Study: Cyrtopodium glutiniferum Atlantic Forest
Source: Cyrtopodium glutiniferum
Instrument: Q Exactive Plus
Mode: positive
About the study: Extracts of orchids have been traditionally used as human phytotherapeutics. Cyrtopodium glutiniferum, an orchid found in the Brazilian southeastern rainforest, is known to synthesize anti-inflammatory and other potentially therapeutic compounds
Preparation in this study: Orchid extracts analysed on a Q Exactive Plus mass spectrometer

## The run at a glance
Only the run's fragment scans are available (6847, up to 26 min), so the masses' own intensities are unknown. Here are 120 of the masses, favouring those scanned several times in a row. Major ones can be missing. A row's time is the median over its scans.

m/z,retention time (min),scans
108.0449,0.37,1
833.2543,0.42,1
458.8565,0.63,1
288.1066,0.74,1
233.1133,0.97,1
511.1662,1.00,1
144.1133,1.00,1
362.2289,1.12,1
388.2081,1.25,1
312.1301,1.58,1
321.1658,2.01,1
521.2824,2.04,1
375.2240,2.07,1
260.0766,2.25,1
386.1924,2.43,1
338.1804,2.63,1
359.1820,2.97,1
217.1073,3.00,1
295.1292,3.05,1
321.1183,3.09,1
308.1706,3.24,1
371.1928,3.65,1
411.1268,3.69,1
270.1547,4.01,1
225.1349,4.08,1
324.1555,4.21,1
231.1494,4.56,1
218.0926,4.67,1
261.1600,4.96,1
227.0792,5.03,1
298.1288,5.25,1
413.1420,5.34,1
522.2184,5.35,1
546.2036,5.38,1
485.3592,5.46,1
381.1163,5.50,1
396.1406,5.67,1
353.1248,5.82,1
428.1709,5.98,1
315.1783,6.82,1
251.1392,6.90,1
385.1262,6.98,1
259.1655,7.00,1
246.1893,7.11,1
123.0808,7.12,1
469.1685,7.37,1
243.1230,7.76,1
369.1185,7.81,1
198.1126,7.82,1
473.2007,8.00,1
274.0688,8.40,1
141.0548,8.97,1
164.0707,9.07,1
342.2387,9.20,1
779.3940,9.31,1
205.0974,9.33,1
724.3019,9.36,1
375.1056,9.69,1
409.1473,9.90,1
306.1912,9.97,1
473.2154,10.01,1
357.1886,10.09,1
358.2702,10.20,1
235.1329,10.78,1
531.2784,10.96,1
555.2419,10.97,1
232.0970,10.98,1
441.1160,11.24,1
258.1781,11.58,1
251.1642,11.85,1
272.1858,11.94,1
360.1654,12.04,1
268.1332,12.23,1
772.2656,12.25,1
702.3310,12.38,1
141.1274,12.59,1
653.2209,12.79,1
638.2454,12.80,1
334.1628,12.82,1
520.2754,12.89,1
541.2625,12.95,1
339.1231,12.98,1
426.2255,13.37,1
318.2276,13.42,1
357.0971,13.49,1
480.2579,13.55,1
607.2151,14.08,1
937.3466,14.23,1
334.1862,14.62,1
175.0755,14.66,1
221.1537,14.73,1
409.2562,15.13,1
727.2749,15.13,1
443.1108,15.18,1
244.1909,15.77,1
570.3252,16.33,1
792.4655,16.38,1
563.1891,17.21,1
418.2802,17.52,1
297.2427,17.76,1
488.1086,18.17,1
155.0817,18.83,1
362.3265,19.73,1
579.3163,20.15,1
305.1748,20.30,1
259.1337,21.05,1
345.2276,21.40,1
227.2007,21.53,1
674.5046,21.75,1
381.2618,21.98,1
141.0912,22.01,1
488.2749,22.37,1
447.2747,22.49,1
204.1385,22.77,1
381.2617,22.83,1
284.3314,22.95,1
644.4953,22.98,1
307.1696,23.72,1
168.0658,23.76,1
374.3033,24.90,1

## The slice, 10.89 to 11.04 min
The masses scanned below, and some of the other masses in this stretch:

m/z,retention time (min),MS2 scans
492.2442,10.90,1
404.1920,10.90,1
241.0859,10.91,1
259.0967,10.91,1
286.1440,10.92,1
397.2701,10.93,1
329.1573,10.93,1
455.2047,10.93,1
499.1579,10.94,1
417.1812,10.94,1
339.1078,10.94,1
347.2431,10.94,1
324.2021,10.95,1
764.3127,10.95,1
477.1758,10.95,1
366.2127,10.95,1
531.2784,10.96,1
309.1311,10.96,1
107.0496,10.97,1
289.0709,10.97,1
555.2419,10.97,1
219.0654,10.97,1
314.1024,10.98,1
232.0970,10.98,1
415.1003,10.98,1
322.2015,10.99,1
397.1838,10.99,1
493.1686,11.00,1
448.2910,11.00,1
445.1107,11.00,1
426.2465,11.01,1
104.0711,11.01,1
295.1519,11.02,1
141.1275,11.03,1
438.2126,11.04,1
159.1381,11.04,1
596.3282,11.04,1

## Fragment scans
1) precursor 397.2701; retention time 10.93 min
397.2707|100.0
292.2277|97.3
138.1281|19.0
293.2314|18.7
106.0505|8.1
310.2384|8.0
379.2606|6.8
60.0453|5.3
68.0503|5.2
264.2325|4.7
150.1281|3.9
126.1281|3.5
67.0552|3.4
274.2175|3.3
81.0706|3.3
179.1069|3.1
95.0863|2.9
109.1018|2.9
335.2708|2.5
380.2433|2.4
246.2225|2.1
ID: Ion C21H37N2O5+, likely [M+H]+ of C21H36N2O5; structure open. Confidence 0.85. Class: Carboxylic acids and derivatives.
Peak formulas, by exact mass: 60.0453 C2H6NO+; 68.0503 C4H6N+; 106.0505 C3H8NO3+; 138.1281 C9H16N+; 264.2325 C17H30NO+; 292.2277 C18H30NO2+; 310.2384 C18H32NO3+ loss of C3H5NO2; 379.2606 C21H35N2O4+ loss of H2O; 397.2707 C21H37N2O5+ precursor

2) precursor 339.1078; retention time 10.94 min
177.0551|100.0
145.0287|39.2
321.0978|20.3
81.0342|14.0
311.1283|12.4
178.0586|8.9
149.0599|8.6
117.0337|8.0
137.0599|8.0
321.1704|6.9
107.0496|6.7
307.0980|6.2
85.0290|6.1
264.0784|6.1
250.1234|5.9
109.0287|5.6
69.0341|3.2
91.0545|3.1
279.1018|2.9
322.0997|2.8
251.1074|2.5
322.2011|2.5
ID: Composition C16H19O8+; not identified further. Confidence 1.00. Class: Cinnamic acids and derivatives.
Peak formulas, by exact mass: 81.0342 C5H5O+; 85.0290 C4H5O2+; 107.0496 C7H7O+; 109.0287 C6H5O2+; 117.0337 C8H5O+; 137.0599 C8H9O2+; 145.0287 C9H5O2+; 149.0599 C9H9O2+; 177.0551 C10H9O3+; 321.0978 C16H17O7+ loss of H2O

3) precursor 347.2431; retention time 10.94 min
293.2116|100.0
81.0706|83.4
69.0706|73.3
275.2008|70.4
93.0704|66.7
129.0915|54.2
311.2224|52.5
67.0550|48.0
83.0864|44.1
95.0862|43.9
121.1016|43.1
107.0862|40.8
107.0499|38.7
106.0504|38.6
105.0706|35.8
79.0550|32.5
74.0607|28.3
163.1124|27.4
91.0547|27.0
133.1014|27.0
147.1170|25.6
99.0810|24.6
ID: Ion C18H35O6+, likely [M+H]+ of C18H34O6; structure open. Confidence 0.98.
Peak formulas, by exact mass: 67.0550 C5H7+; 69.0706 C5H9+; 79.0550 C6H7+; 81.0706 C6H9+; 83.0864 C6H11+; 91.0547 C7H7+; 93.0704 C7H9+; 95.0862 C7H11+; 99.0810 C6H11O+; 105.0706 C8H9+; 107.0499 C7H7O+; 107.0862 C8H11+; 121.1016 C9H13+; 129.0915 C7H13O2+; 133.1014 C10H13+; 147.1170 C11H15+; 163.1124 C11H15O+; 275.2008 C18H27O2+; 293.2116 C18H29O3+ loss of 3 H2O; 311.2224 C18H31O4+ loss of 2 H2O

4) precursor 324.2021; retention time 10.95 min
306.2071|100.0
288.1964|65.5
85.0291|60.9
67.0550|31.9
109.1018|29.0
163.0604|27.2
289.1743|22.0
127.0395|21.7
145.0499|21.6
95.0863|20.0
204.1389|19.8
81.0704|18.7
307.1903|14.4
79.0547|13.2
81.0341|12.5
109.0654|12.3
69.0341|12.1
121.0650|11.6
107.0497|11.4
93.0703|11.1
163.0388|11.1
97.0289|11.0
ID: Ion C14H30NO7+, likely [M+NH4]+ of C14H26O7; structure open. Confidence 0.94.
Peak formulas, by exact mass: 67.0550 C5H7+; 69.0341 C4H5O+; 79.0547 C6H7+; 81.0341 C5H5O+; 81.0704 C6H9+; 85.0291 C4H5O2+; 93.0703 C7H9+; 95.0863 C7H11+; 97.0289 C5H5O2+; 107.0497 C7H7O+; 109.0654 C7H9O+; 109.1018 C8H13+; 121.0650 C8H9O+; 127.0395 C6H7O3+; 145.0499 C6H9O4+; 163.0388 C9H7O3+; 163.0604 C6H11O5+; 204.1389 C13H18NO+

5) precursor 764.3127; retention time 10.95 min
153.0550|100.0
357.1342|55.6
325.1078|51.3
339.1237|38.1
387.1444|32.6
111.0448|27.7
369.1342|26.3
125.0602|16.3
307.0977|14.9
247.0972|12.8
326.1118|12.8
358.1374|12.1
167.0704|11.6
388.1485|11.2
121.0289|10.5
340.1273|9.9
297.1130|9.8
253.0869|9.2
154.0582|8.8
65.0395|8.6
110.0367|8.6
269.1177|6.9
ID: Ion C37H50NO16+, likely [M+NH4]+ of C37H46O16; structure open. Confidence 0.95.
Peak formulas, by exact mass: 65.0395 C5H5+; 111.0448 C6H7O2+; 121.0289 C7H5O2+; 125.0602 C7H9O2+; 153.0550 C8H9O3+; 167.0704 C9H11O3+; 247.0972 C14H15O4+; 253.0869 C16H13O3+; 269.1177 C17H17O3+; 297.1130 C18H17O4+; 307.0977 C19H15O4+; 325.1078 C19H17O5+; 339.1237 C20H19O5+; 357.1342 C20H21O6+; 369.1342 C21H21O6+; 387.1444 C21H23O7+

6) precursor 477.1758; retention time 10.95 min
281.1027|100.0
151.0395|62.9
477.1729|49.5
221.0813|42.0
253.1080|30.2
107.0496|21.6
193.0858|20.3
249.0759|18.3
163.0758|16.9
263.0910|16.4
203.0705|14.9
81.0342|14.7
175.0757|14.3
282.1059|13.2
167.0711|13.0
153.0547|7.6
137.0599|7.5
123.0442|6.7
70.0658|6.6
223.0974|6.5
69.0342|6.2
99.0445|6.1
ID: Tentative composition C24H29O10+. Confidence 0.79.
Peak formulas, by exact mass: 69.0342 C4H5O+; 81.0342 C5H5O+; 99.0445 C5H7O2+; 107.0496 C7H7O+; 123.0442 C7H7O2+; 137.0599 C8H9O2+; 151.0395 C8H7O3+; 153.0547 C8H9O3+; 163.0758 C10H11O2+; 167.0711 C9H11O3+; 175.0757 C11H11O2+; 193.0858 C11H13O3+; 203.0705 C12H11O3+; 221.0813 C12H13O4+; 223.0974 C12H15O4+; 249.0759 C13H13O5+; 253.1080 C13H17O5+; 281.1027 C14H17O6+; 477.1729 C24H29O10+ precursor

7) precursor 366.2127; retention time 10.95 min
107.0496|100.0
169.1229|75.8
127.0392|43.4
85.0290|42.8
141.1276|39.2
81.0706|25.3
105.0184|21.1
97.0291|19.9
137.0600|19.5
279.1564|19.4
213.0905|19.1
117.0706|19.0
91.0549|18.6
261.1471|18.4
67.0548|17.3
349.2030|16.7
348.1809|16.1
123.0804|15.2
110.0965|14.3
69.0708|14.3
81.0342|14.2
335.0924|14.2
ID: Ion C16H32NO8+, likely [M+NH4]+ of C16H28O8; structure open. Confidence 0.91. Class: Fatty Acyls. This scan alone may not settle the call.
Peak formulas, by exact mass: 67.0548 C5H7+; 69.0708 C5H9+; 81.0342 C5H5O+; 81.0706 C6H9+; 85.0290 C4H5O2+; 91.0549 C7H7+; 97.0291 C5H5O2+; 105.0184 C3H5O4+; 107.0496 C7H7O+; 117.0706 C9H9+; 123.0804 C8H11O+; 127.0392 C6H7O3+; 137.0600 C8H9O2+; 141.1276 C9H17O+; 169.1229 C10H17O2+
Structure candidates for C16H28O8 [M+NH4]+, most likely first: CCCCCC(=O)CCCC(=O)OC1OC(CO)C(O)C(O)C1O (in silico), p=14%; not listed, p=86%

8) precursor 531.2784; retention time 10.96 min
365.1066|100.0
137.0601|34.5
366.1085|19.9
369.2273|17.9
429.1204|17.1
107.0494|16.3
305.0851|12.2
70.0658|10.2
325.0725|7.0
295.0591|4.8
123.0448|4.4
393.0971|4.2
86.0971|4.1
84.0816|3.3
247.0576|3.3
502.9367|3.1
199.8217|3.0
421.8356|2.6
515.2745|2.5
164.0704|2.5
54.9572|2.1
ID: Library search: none. No confident formula. Neutral losses: C6H10O5 to 369.2273. Low-mass fragments fit 107.0494 C7H7O+, 70.0658 C4H8N+.

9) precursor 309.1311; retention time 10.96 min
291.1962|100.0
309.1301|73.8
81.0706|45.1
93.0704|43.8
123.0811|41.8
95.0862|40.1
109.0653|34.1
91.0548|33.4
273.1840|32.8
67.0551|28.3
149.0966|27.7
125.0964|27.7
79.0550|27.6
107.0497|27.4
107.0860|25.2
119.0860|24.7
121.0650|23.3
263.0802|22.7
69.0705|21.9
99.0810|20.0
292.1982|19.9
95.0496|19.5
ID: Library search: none. No confident formula. Low-mass fragments fit 149.0966 C10H13O+, 125.0964 C8H13O+, 123.0811 C8H11O+, 121.0650 C8H9O+, 119.0860 C9H11+, 109.0653 C7H9O+, 107.0860 C8H11+, 107.0497 C7H7O+, 99.0810 C6H11O+, 95.0862 C7H11+, 95.0496 C6H7O+, 93.0704 C7H9+, 91.0548 C7H7+, 81.0706 C6H9+, 79.0550 C6H7+, 69.0705 C5H9+. Commonly read as 91.0548 (benzyl or tropylium), though other structures fit.

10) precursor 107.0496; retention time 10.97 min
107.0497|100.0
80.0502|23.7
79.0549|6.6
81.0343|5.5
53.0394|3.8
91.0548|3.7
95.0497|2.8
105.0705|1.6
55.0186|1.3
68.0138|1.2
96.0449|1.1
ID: Composition C7H7O+; not identified further.

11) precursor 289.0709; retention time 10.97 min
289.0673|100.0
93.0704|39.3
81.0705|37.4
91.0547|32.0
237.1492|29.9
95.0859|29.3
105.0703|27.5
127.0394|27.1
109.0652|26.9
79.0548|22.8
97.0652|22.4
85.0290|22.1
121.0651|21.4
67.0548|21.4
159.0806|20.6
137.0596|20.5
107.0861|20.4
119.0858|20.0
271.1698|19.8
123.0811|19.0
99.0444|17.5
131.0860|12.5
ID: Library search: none. Tentative formulas, best first: C15H13O6+ 0.86. If right, neutral C15H12O6, [M+H]+. Assuming C15H13O6+: peaks explained: 159.0806 C11H11O+, 137.0596 C8H9O2+, 127.0394 C6H7O3+, 121.0651 C8H9O+, 109.0652 C7H9O+, 105.0703 C8H9+, 99.0444 C5H7O2+, 93.0704 C7H9+, 91.0547 C7H7+, 85.0290 C4H5O2+, 79.0548 C6H7+, 67.0548 C5H7+.

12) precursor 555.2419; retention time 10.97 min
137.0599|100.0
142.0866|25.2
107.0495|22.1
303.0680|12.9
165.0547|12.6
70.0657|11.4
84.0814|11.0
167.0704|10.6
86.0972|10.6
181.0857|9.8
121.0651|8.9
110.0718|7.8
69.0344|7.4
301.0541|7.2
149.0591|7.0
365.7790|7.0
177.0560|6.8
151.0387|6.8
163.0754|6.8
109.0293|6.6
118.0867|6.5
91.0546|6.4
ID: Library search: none. No confident formula. Low-mass fragments fit 142.0866 C7H12NO2+, 121.0651 C8H9O+, 118.0867 C5H12NO2+, 110.0718 C5H8N3+, 109.0293 C6H5O2+, 107.0495 C7H7O+, 91.0546 C7H7+, 86.0972 C5H12N+, 84.0814 C5H10N+, 70.0657 C4H8N+.

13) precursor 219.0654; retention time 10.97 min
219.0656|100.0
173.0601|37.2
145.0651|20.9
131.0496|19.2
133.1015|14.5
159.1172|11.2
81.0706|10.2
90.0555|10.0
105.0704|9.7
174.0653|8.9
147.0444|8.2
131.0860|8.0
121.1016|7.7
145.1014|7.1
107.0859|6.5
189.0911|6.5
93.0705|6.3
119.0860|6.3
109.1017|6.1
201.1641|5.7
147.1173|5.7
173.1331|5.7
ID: Ion C12H11O4+, likely [M+H]+ of C12H10O4; structure open.

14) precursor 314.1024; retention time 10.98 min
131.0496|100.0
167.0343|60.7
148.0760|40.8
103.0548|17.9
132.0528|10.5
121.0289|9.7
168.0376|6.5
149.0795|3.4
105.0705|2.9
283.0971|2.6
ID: Ion C17H16NO5+, likely [M+H]+ of C17H15NO5; structure open. Confidence 0.75.
Peak formulas, by exact mass: 103.0548 C8H7+; 121.0289 C7H5O2+; 131.0496 C9H7O+; 148.0760 C9H10NO+; 167.0343 C8H7O4+

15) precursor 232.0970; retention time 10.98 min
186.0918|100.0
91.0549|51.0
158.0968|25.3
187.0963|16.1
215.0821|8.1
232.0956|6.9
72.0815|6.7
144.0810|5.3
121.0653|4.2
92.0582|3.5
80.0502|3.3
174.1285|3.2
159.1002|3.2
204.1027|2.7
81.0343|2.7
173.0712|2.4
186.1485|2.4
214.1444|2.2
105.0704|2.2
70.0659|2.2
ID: Ion C13H14NO3+, likely [M+H]+ of C13H13NO3; structure open. Confidence 0.86.
Peak formulas, by exact mass: 91.0549 C7H7+; 121.0653 C8H9O+; 144.0810 C10H10N+ loss of C3H4O3; 158.0968 C11H12N+ loss of C2H2O3; 186.0918 C12H12NO+ loss of CH2O2; 232.0956 C13H14NO3+ precursor

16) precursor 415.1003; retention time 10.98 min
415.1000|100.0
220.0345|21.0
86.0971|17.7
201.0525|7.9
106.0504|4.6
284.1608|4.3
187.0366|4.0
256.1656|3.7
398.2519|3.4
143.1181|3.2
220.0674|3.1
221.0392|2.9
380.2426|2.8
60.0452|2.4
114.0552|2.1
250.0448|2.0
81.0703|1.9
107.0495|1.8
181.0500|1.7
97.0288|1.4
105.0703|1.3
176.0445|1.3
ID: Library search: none. No confident formula. Low-mass fragments fit 143.1181 C7H15N2O+, 114.0552 C5H8NO2+, 107.0495 C7H7O+, 106.0504 C3H8NO3+, 105.0703 C8H9+, 97.0288 C5H5O2+, 86.0971 C5H12N+, 81.0703 C6H9+. Commonly read as 86.0971 (leucine or isoleucine immonium), though other structures fit.

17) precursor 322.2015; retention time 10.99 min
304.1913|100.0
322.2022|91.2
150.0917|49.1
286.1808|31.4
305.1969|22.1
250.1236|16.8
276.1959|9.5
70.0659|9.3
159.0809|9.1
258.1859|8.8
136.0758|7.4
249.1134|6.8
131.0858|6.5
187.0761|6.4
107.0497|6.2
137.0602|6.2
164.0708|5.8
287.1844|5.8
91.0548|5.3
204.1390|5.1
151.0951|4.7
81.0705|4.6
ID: Composition C18H28NO4+; not identified further. Confidence 0.99.
Peak formulas, by exact mass: 70.0659 C4H8N+; 81.0705 C6H9+; 91.0548 C7H7+; 107.0497 C7H7O+; 131.0858 C10H11+; 136.0758 C8H10NO+; 137.0602 C8H9O2+; 150.0917 C9H12NO+; 159.0809 C11H11O+; 164.0708 C9H10NO2+; 204.1390 C13H18NO+; 249.1134 C14H17O4+ loss of C4H11N; 258.1859 C17H24NO+ loss of CH2O2 + H2O; 286.1808 C18H24NO2+ loss of 2 H2O; 304.1913 C18H26NO3+ loss of H2O; 322.2022 C18H28NO4+ precursor

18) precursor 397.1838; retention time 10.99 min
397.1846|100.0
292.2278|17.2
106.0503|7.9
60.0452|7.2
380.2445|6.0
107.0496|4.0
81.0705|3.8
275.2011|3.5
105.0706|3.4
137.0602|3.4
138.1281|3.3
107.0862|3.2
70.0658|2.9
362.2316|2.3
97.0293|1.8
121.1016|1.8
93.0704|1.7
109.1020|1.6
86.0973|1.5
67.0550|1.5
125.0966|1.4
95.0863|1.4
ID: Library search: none. No confident formula. Low-mass fragments fit 138.1281 C9H16N+, 137.0602 C8H9O2+, 125.0966 C8H13O+, 121.1016 C9H13+, 109.1020 C8H13+, 107.0862 C8H11+, 107.0496 C7H7O+, 106.0503 C3H8NO3+, 105.0706 C8H9+, 97.0293 C5H5O2+, 95.0863 C7H11+, 93.0704 C7H9+, 81.0705 C6H9+, 70.0658 C4H8N+. Commonly read as 70.0658 (proline immonium), though other structures fit.

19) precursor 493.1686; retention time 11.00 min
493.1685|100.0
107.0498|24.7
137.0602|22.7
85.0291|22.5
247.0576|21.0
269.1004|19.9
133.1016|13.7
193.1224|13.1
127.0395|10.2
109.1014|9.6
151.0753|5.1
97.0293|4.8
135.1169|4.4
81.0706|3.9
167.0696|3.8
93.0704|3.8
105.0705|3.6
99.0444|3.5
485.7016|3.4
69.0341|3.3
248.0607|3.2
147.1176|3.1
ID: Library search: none. No confident formula. Low-mass fragments fit 147.1176 C11H15+, 137.0602 C8H9O2+, 133.1016 C10H13+, 127.0395 C6H7O3+, 109.1014 C8H13+, 107.0498 C7H7O+, 105.0705 C8H9+, 99.0444 C5H7O2+, 97.0293 C5H5O2+, 93.0704 C7H9+, 85.0291 C4H5O2+, 81.0706 C6H9+, 69.0341 C4H5O+.

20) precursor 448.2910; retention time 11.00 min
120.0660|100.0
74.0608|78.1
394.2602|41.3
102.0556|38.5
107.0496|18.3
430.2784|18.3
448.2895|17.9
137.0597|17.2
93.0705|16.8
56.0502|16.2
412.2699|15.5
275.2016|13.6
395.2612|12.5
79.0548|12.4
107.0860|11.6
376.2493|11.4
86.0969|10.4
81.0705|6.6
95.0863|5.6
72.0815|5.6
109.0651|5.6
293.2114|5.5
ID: Ion C22H42NO8+, likely [M+H]+ of C22H41NO8; structure open. Confidence 0.81.
Peak formulas, by exact mass: 56.0502 C3H6N+; 72.0815 C4H10N+; 74.0608 C3H8NO+; 79.0548 C6H7+; 81.0705 C6H9+; 86.0969 C5H12N+; 93.0705 C7H9+; 95.0863 C7H11+; 102.0556 C4H8NO2+; 107.0496 C7H7O+; 107.0860 C8H11+; 109.0651 C7H9O+; 120.0660 C4H10NO3+; 137.0597 C8H9O2+; 376.2493 C22H34NO4+; 394.2602 C22H36NO5+ loss of 3 H2O; 412.2699 C22H38NO6+ loss of 2 H2O; 448.2895 C22H42NO8+ precursor

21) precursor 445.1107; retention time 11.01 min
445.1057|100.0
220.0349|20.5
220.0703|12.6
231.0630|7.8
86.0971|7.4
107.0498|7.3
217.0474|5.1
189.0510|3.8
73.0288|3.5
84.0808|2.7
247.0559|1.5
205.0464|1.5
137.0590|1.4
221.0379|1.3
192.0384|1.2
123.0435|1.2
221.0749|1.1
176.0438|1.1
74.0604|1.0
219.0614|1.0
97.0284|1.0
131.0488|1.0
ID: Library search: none. No confident formula. Low-mass fragments fit 107.0498 C7H7O+, 86.0971 C5H12N+, 84.0808 C5H10N+, 74.0604 C3H8NO+, 73.0288 C3H5O2+. Commonly read as 86.0971 (leucine or isoleucine immonium), though other structures fit.

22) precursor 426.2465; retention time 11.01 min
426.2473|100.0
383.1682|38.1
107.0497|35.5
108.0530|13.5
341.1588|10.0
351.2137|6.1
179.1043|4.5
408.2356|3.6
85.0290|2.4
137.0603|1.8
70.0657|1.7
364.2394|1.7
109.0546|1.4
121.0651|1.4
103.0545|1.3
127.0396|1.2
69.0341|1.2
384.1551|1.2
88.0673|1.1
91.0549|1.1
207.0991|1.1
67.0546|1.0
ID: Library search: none. No confident formula. Low-mass fragments fit 107.0497 C7H7O+, 85.0290 C4H5O2+.

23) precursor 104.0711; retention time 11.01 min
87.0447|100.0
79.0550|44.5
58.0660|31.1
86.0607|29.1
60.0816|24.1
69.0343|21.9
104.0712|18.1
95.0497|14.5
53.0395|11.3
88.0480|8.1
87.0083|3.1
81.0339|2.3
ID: Ion C4H10NO2+, likely [M+H]+ of C4H9NO2; structure open. Confidence 0.99.
Peak formulas, by exact mass: 58.0660 C3H8N+ loss of CH2O2; 60.0816 C3H10N+ loss of CO2; 69.0343 C4H5O+ loss of H2O + NH3; 86.0607 C4H8NO+ loss of H2O; 87.0447 C4H7O2+ loss of NH3; 104.0712 C4H10NO2+ precursor
Structure candidates for C4H9NO2 [M+H]+, most likely first: gamma-Aminobutyric acid, NCCCC(=O)O, p=16%; not listed, p=84%

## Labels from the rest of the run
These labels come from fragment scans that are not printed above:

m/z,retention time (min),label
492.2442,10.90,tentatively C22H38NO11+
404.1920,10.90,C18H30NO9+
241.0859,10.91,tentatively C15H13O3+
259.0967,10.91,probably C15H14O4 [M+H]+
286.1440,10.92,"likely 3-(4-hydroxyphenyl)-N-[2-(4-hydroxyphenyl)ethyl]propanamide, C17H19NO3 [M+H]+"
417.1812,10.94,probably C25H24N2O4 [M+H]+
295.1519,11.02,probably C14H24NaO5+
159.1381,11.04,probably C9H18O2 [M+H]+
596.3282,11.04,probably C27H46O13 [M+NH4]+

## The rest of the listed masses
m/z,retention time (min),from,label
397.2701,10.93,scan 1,probably C21H36N2O5 [M+H]+
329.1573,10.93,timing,probably [M+Na]+ of the molecule that gives 324.2021 (C14H26O7)
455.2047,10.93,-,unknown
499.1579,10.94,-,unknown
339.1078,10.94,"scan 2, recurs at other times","C16H19O8+ (perhaps background, or a peak's tail)"
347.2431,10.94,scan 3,probably C18H34O6 [M+H]+
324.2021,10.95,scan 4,probably C14H26O7 [M+NH4]+
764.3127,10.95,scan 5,probably C37H46O16 [M+NH4]+
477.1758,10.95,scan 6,tentatively C24H29O10+
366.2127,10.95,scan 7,probably C16H28O8 [M+NH4]+
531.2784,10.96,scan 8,unknown
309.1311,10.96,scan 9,unknown
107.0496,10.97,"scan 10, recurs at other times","probably C7H7O+ (perhaps background, or a peak's tail)"
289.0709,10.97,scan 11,unknown
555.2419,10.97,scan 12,unknown
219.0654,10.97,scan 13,probably C12H10O4 [M+H]+
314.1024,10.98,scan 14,probably C17H15NO5 [M+H]+
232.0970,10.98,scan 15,probably C13H13NO3 [M+H]+
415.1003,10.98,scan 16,unknown
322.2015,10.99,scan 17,C18H28NO4+
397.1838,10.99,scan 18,unknown
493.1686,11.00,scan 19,unknown
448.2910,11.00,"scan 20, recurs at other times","probably C22H41NO8 [M+H]+ (perhaps background, or a peak's tail)"
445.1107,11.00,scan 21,unknown
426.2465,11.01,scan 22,unknown
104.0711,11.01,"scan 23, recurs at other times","probably C4H9NO2 [M+H]+ (perhaps background, or a peak's tail)"
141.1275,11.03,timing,probably [M+H-H2O]+ of the molecule that gives 159.1381 (C9H18O2)
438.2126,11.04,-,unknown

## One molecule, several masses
- At 10.95 min, 2 masses probably come from one molecule, C14H26O7: 324.2021 [M+NH4]+ and 329.1573 [M+Na]+.
- At 11.04 min, 2 masses probably come from one molecule, C9H18O2: 159.1381 [M+H]+ and 141.1275 [M+H-H2O]+.